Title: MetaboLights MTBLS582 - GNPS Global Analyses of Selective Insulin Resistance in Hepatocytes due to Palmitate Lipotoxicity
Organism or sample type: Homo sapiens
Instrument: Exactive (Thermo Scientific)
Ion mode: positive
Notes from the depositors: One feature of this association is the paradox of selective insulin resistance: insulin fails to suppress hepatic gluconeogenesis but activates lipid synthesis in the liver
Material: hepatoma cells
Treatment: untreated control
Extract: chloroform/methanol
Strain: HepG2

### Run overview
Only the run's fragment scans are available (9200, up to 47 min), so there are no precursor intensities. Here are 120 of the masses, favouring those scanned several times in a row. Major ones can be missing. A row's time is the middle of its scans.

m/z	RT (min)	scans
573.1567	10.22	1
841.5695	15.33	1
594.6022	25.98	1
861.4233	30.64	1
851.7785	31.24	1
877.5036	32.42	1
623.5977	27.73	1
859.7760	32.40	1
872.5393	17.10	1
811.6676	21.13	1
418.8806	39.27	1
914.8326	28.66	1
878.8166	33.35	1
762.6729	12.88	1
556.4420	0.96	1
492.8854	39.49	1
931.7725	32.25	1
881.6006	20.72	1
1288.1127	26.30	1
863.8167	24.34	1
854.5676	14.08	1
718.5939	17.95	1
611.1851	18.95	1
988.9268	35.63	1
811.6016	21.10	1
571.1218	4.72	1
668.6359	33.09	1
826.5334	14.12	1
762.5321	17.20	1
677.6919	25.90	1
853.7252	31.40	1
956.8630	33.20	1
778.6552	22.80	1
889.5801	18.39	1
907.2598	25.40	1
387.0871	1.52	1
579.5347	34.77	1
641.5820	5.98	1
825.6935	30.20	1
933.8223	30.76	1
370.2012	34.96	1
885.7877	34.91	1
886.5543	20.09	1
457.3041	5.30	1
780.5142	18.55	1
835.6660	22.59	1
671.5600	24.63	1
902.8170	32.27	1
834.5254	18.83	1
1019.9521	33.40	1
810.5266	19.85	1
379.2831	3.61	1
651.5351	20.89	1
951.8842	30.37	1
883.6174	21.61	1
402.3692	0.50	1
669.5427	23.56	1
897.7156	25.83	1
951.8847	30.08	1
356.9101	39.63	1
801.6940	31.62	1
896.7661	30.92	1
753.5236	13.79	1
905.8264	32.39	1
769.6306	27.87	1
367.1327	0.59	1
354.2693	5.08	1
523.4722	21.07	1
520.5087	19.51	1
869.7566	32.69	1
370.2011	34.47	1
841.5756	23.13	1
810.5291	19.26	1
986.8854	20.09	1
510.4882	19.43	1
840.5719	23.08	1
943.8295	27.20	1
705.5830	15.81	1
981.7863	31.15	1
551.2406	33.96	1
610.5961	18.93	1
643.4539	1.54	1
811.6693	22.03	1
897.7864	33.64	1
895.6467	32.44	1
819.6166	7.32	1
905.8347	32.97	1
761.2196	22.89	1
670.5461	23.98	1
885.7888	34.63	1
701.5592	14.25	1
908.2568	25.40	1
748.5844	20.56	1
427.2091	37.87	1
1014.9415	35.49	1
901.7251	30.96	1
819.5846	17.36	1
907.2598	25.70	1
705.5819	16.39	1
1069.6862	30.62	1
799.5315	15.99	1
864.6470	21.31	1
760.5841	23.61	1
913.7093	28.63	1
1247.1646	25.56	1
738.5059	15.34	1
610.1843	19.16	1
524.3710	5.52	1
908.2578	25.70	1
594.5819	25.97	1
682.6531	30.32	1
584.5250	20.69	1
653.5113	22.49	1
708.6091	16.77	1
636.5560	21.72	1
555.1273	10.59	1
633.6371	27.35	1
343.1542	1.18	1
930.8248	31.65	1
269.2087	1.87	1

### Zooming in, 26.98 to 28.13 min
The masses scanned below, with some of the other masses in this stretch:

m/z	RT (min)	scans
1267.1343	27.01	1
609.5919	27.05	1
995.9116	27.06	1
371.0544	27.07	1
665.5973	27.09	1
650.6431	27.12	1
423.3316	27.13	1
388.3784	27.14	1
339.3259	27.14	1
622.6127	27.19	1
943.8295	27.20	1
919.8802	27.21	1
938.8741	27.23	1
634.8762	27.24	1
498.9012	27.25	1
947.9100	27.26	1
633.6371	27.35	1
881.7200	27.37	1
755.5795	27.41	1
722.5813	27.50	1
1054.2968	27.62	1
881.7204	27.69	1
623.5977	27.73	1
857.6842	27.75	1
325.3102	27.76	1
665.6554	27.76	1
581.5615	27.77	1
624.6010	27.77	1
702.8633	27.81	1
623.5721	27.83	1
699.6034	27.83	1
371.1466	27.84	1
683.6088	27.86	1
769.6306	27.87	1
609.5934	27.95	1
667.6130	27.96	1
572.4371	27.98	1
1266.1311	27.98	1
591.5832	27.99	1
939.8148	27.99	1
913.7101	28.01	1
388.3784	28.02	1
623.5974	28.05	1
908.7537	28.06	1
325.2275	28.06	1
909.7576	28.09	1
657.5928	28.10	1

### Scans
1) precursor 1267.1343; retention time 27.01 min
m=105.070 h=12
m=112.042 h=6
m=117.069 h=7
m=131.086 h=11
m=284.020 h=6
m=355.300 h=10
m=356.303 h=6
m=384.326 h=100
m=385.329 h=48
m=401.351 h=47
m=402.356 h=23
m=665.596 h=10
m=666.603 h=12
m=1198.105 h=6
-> Fragments with one fitting formula: 131.086 C10H11+, 105.070 C8H9+. No formula scored well. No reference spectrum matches.

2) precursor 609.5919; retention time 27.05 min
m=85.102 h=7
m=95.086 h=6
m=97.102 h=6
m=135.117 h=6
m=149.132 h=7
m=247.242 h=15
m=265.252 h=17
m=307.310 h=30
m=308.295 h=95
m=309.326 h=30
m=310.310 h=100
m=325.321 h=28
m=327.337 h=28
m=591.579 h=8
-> Ion formula C38H77N2O3+; adduct and structure open.

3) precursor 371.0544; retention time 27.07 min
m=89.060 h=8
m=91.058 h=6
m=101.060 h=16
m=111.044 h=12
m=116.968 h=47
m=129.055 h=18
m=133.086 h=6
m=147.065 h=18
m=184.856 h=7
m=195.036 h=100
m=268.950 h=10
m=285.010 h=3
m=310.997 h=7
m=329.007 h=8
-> Likely metal adduct ion. (p = 0.78)

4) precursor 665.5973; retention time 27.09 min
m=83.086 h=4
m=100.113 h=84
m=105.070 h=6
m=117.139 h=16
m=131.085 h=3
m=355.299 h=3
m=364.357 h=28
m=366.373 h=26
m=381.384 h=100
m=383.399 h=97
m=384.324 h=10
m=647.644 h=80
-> Fragments with one fitting formula: 117.139 C6H17N2+, 105.070 C8H9+, 100.113 C6H14N+. No formula scored well. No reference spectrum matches.

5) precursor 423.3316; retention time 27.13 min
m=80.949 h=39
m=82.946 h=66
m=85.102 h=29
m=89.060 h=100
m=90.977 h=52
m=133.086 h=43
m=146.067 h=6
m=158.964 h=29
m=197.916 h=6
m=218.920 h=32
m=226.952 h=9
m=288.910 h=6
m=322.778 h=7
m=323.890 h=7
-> Best ion formula, uncertain: C22H47O7+. This ion alone may not settle the call. Some main peaks are unassigned, so the spectrum may be mixed.

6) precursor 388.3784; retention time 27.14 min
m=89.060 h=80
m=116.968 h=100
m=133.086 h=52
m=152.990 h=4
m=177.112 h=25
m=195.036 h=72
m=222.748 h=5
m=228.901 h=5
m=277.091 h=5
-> Fragments with one fitting formula: 133.086 C6H13O3+, 89.060 C4H9O2+. No formula scored well. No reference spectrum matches.

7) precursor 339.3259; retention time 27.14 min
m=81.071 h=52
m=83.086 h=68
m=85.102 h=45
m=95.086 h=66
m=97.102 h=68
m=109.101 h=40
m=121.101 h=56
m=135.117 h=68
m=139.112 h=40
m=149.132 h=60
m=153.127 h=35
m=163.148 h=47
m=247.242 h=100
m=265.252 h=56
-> Ion formula C22H43O2+; adduct and structure open. (p = 1.00). Class: Fatty Acyls.
Peaks:
- 81.071 C6H9+
- 83.086 C6H11+
- 85.102 C6H13+
- 95.086 C7H11+
- 97.102 C7H13+
- 109.101 C8H13+
- 121.101 C9H13+
- 135.117 C10H15+
- 139.112 C9H15O+
- 149.132 C11H17+
- 153.127 C10H17O+
- 163.148 C12H19+

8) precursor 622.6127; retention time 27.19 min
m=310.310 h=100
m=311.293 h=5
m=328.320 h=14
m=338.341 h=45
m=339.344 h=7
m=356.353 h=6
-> Ion formula C40H80NO3+; adduct and structure open.

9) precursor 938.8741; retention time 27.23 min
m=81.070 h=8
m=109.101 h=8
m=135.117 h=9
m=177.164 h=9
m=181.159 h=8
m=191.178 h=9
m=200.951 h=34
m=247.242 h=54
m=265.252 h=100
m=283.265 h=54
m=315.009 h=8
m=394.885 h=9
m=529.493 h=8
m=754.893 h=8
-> Fragments with one fitting formula: 135.117 C10H15+, 109.101 C8H13+, 81.070 C6H9+. No formula scored well. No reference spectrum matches.

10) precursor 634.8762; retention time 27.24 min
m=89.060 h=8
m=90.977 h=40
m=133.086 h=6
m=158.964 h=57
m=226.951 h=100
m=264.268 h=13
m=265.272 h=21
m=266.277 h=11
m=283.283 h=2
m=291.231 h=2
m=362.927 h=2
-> Likely salt cluster ion. (p = 0.80)

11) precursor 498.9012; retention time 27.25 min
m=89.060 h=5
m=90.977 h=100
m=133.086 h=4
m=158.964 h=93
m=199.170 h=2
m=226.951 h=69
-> Likely salt cluster ion. (p = 0.96)

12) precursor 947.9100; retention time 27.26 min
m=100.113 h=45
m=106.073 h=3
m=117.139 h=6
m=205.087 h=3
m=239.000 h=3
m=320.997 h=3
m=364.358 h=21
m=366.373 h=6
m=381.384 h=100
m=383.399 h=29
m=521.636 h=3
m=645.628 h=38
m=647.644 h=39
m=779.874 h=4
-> Fragments with one fitting formula: 117.139 C6H17N2+, 100.113 C6H14N+. No formula scored well. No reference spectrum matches.

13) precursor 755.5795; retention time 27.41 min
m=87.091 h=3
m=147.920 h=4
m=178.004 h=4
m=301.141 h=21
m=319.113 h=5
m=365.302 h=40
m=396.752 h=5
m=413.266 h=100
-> Formula candidates: C42H79N2O9+, score 0.11. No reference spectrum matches.

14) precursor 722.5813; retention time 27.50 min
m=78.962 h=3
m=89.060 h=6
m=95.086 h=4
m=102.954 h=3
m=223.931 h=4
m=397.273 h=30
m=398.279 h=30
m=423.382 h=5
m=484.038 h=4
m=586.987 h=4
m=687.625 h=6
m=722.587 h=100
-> Fragments with one fitting formula: 95.086 C7H11+, 89.060 C4H9O2+. No formula scored well. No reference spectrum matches.

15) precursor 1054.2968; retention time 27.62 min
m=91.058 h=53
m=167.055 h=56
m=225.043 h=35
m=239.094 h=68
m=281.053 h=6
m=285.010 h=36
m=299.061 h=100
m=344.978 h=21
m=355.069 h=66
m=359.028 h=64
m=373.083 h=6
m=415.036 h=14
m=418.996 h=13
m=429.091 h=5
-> Likely siloxane background ion. (p = 0.95)

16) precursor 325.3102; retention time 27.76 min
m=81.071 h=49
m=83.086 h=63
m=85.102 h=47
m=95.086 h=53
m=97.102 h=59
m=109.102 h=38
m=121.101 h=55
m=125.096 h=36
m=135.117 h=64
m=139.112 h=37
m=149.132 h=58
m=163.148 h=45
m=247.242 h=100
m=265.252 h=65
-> Ion formula C21H41O2+; adduct and structure open. (p = 1.00). Class: Fatty Acyls.
Peaks:
- 81.071 C6H9+
- 83.086 C6H11+
- 85.102 C6H13+
- 95.086 C7H11+
- 97.102 C7H13+
- 109.102 C8H13+
- 121.101 C9H13+
- 125.096 C8H13O+
- 135.117 C10H15+
- 139.112 C9H15O+
- 149.132 C11H17+
- 163.148 C12H19+

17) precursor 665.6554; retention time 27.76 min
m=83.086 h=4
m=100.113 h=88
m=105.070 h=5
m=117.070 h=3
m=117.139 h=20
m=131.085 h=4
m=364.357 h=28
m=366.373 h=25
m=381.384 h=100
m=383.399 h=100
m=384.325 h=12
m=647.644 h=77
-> C42H85N2O3+; most likely C42H84N2O3 as [M+H]+. No structure assigned.

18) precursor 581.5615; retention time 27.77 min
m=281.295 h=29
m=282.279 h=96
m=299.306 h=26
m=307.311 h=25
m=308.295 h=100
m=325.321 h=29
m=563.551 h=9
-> C36H73N2O3+; most likely C36H72N2O3 as [M+H]+. No structure assigned.

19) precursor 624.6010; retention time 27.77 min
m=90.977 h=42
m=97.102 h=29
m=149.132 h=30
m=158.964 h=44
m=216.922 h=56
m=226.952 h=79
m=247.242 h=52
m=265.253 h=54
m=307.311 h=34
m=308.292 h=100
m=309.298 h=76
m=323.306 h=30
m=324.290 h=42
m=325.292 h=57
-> Fragments with one fitting formula: 97.102 C7H13+. No formula scored well. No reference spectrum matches.

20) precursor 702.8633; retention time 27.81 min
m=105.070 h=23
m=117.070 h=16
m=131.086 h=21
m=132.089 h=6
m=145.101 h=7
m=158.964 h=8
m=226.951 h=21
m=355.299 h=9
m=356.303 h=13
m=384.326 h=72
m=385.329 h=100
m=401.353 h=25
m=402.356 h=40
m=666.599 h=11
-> Fragments with one fitting formula: 131.086 C10H11+, 117.070 C9H9+, 105.070 C8H9+. No formula scored well. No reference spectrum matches.

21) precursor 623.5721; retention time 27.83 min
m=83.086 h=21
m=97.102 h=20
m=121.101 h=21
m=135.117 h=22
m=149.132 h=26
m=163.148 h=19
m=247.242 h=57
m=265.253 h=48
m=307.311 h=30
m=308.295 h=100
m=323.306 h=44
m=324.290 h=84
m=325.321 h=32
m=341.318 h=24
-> C38H75N2O4+; most likely C38H74N2O4 as [M+H]+. No structure assigned. (p = 0.88). Class: Fatty Acyls.
Peaks:
- 83.086 C6H11+
- 97.102 C7H13+
- 121.101 C9H13+
- 135.117 C10H15+
- 149.132 C11H17+
- 163.148 C12H19+
- 307.311 C20H39N2+
- 323.306 C20H39N2O+
- 341.318 C20H41N2O2+
Ranked candidates for C38H74N2O4 [M+H]+:
- CCCCCCC(O)CC=CCCCCCCCC(=O)NCCNC(=O)CCCCCCCCCCC(O)CCCCCC (in silico): 0.12
- CCCCCCCCC=CCCCCCCCC(=O)NCCNC(=O)CCCCCCCC(O)C(O)CCCCCCCC (in silico): 0.03
- something else: 0.85

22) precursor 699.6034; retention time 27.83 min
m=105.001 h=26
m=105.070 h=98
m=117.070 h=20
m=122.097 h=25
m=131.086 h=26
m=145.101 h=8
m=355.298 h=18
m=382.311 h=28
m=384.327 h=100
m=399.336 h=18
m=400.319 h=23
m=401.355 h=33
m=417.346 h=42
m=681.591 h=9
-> Best ion formula, uncertain: C44H79N2O4+. (p = 0.64).
Peaks:
- 105.070 C8H9+
- 117.070 C9H9+
- 122.097 C8H12N+
- 131.086 C10H11+
- 145.101 C11H13+
- 355.298 C20H39N2O3+
- 382.311 C26H40NO+
- 384.327 C26H42NO+
- 401.355 C26H45N2O+
Ranked candidates for C44H78N2O4 [M+H]+:
- CCCCCCC(O)CC=CCCCCCCCC(=O)NCc1cccc(CNC(=O)CCCCCCCCCCC(O)CCCCCC)c1 (in silico): 0.15
- something else: 0.85

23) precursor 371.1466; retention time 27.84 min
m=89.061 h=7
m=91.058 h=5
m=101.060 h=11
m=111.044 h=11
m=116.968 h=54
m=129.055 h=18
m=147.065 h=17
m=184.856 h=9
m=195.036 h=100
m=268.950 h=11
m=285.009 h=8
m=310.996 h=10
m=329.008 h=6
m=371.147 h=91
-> Likely metal adduct ion. (p = 0.57)

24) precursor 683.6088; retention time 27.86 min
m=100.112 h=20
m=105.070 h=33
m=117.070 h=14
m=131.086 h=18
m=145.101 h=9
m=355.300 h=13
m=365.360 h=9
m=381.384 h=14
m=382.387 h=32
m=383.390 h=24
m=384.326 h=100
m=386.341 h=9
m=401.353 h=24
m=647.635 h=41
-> Mass differences fit HCl to 647.635. Fragments with one fitting formula: 145.101 C11H13+, 131.086 C10H11+, 117.070 C9H9+, 105.070 C8H9+, 100.112 C6H14N+. No formula scored well. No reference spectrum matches.

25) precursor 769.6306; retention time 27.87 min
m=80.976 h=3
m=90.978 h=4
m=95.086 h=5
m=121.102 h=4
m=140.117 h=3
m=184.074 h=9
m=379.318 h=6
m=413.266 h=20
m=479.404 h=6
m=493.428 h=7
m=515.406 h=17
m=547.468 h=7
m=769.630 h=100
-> Fragments with one fitting formula: 121.102 C9H13+, 95.086 C7H11+. No formula scored well. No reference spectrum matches.

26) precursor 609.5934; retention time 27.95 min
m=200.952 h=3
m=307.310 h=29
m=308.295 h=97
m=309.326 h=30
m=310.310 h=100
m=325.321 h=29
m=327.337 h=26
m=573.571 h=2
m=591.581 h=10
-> Ion formula C38H77N2O3+; adduct and structure open.

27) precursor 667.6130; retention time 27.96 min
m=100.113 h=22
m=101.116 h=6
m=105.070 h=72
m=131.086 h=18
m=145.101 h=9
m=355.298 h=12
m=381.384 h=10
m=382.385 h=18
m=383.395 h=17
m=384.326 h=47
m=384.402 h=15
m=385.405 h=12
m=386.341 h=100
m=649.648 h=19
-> Fragments with one fitting formula: 131.086 C10H11+, 105.070 C8H9+, 100.113 C6H14N+. No formula scored well. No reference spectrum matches.

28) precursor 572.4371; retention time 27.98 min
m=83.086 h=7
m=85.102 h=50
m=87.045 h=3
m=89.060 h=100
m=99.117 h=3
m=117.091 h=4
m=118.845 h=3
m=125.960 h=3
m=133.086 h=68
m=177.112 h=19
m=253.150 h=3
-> Tentatively CCCCCCCCCCOCCOCCOCCOCCOCCOCCOCCOCCOCCO or a related isomer (C28H58O10, [M+NH4]+). (p = 0.52).
Peaks:
- 83.086 C6H11+
- 85.102 C6H13+
- 89.060 C4H9O2+
- 133.086 C6H13O3+
Ranked candidates for C28H58O10 [M+NH4]+:
- CCCCCCCCCCOCCOCCOCCOCCOCCOCCOCCOCCOCCO: 0.32
- CC(C)CCCCCCCOCCOCCOCCOCCOCCOCCOCCOCCOCCO: 0.04
- something else: 0.64

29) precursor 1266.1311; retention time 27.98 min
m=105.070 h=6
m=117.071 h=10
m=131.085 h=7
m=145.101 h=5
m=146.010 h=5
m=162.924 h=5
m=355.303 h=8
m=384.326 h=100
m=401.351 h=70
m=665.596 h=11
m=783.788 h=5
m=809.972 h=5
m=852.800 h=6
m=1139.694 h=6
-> Fragments with one fitting formula: 117.071 C9H9+, 105.070 C8H9+. No formula scored well. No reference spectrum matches.

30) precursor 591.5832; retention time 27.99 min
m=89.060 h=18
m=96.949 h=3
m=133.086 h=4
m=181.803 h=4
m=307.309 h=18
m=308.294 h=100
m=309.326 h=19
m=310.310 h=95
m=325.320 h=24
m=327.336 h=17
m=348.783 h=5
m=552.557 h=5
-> C38H75N2O2+; most likely C38H74N2O2 as [M+H]+. No structure assigned.

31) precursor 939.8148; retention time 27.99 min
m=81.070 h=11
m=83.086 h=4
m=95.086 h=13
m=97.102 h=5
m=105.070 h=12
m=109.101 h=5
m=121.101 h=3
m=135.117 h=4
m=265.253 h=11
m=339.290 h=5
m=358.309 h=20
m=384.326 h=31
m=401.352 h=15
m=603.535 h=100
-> Fragments with one fitting formula: 109.101 C8H13+, 105.070 C8H9+, 97.102 C7H13+, 95.086 C7H11+, 81.070 C6H9+. No formula scored well. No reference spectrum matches.

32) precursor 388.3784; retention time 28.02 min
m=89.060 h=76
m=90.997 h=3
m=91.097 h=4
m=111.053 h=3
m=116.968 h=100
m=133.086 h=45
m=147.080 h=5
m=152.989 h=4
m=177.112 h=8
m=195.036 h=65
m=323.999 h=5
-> Fragments with one fitting formula: 133.086 C6H13O3+, 89.060 C4H9O2+. No formula scored well. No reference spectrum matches.

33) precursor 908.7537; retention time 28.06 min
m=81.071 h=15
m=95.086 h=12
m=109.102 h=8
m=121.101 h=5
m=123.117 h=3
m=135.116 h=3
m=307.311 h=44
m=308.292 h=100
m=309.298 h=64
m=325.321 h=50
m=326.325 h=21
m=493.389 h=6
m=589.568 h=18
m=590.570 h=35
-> Fragments with one fitting formula: 109.102 C8H13+, 95.086 C7H11+, 81.071 C6H9+. No formula scored well. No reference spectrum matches.

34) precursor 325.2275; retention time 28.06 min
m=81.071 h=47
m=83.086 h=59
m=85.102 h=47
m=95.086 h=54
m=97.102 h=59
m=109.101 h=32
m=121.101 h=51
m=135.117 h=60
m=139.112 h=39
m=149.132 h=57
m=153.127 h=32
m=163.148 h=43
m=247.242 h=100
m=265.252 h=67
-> Ion formula C21H29N2O+; adduct and structure open. (p = 0.93).
Peaks:
- 81.071 C6H9+
- 83.086 C6H11+
- 85.102 C6H13+
- 95.086 C7H11+
- 97.102 C7H13+
- 109.101 C8H13+
- 121.101 C9H13+
- 135.117 C10H15+
- 139.112 C9H15O+
- 149.132 C11H17+
- 153.127 C10H17O+
- 163.148 C12H19+

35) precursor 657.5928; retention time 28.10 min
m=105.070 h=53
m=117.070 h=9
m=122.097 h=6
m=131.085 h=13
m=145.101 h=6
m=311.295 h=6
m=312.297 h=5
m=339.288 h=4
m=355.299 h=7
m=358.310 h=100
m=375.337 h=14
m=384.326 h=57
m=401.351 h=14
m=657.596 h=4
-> Best ion formula, uncertain: C42H77N2O3+.

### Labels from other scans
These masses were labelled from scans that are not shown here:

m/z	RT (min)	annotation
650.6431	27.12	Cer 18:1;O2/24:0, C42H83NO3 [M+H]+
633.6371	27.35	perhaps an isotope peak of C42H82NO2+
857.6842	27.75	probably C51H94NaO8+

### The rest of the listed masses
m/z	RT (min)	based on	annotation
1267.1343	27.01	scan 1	unknown
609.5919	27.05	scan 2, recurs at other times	probably C38H77N2O3+ (perhaps background, or a peak's tail)
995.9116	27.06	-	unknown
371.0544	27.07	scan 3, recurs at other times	probably a metal adduct ion (perhaps background, or a peak's tail)
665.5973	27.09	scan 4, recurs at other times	unknown (perhaps background, or a peak's tail)
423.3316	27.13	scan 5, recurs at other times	tentatively C22H47O7+ (the spectrum may be mixed) (perhaps background, or a peak's tail)
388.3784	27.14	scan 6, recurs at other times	unknown (perhaps background, or a peak's tail)
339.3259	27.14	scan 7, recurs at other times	C22H43O2+ (perhaps background, or a peak's tail)
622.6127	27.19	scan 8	probably C40H80NO3+
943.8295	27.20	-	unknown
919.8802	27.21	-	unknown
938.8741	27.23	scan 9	unknown
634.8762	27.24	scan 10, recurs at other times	probably a salt cluster ion (perhaps background, or a peak's tail)
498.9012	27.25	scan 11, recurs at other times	probably a salt cluster ion (perhaps background, or a peak's tail)
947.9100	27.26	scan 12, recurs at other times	unknown (perhaps background, or a peak's tail)
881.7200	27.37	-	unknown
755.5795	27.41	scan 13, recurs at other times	unknown (perhaps background, or a peak's tail)
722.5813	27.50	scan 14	unknown
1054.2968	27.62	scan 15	probably a siloxane background ion
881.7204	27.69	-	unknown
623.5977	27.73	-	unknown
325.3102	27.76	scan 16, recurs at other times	C21H41O2+ (perhaps background, or a peak's tail)
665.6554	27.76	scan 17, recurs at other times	probably C42H84N2O3 [M+H]+ (perhaps background, or a peak's tail)
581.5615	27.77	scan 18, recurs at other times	probably C36H72N2O3 [M+H]+ (perhaps background, or a peak's tail)
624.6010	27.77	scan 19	unknown
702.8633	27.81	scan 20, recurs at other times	unknown (perhaps background, or a peak's tail)
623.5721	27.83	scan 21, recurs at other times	probably C38H74N2O4 [M+H]+ (perhaps background, or a peak's tail)
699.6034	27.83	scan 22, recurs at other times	tentatively C44H79N2O4+ (perhaps background, or a peak's tail)
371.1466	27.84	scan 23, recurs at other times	probably a metal adduct ion (perhaps background, or a peak's tail)
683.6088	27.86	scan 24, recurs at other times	unknown (perhaps background, or a peak's tail)
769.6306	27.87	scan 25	unknown
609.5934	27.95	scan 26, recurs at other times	probably C38H77N2O3+ (perhaps background, or a peak's tail)
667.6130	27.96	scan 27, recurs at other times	unknown (perhaps background, or a peak's tail)
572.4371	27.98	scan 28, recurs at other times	tentatively CCCCCCCCCCOCCOCCOCCOCCOCCOCCOCCOCCOCCO or an isomer, C28H58O10 [M+NH4]+, usually a lab contaminant (perhaps background, or a peak's tail)
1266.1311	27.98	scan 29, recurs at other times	unknown (perhaps background, or a peak's tail)
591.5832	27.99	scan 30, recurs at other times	probably C38H74N2O2 [M+H]+ (perhaps background, or a peak's tail)
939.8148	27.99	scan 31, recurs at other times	unknown (perhaps background, or a peak's tail)
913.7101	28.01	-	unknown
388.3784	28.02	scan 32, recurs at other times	unknown (perhaps background, or a peak's tail)
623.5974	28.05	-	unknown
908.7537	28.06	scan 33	unknown
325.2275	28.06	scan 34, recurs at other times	C21H29N2O+ (perhaps background, or a peak's tail)
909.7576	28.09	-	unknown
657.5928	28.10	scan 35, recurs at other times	tentatively C42H77N2O3+ (perhaps background, or a peak's tail)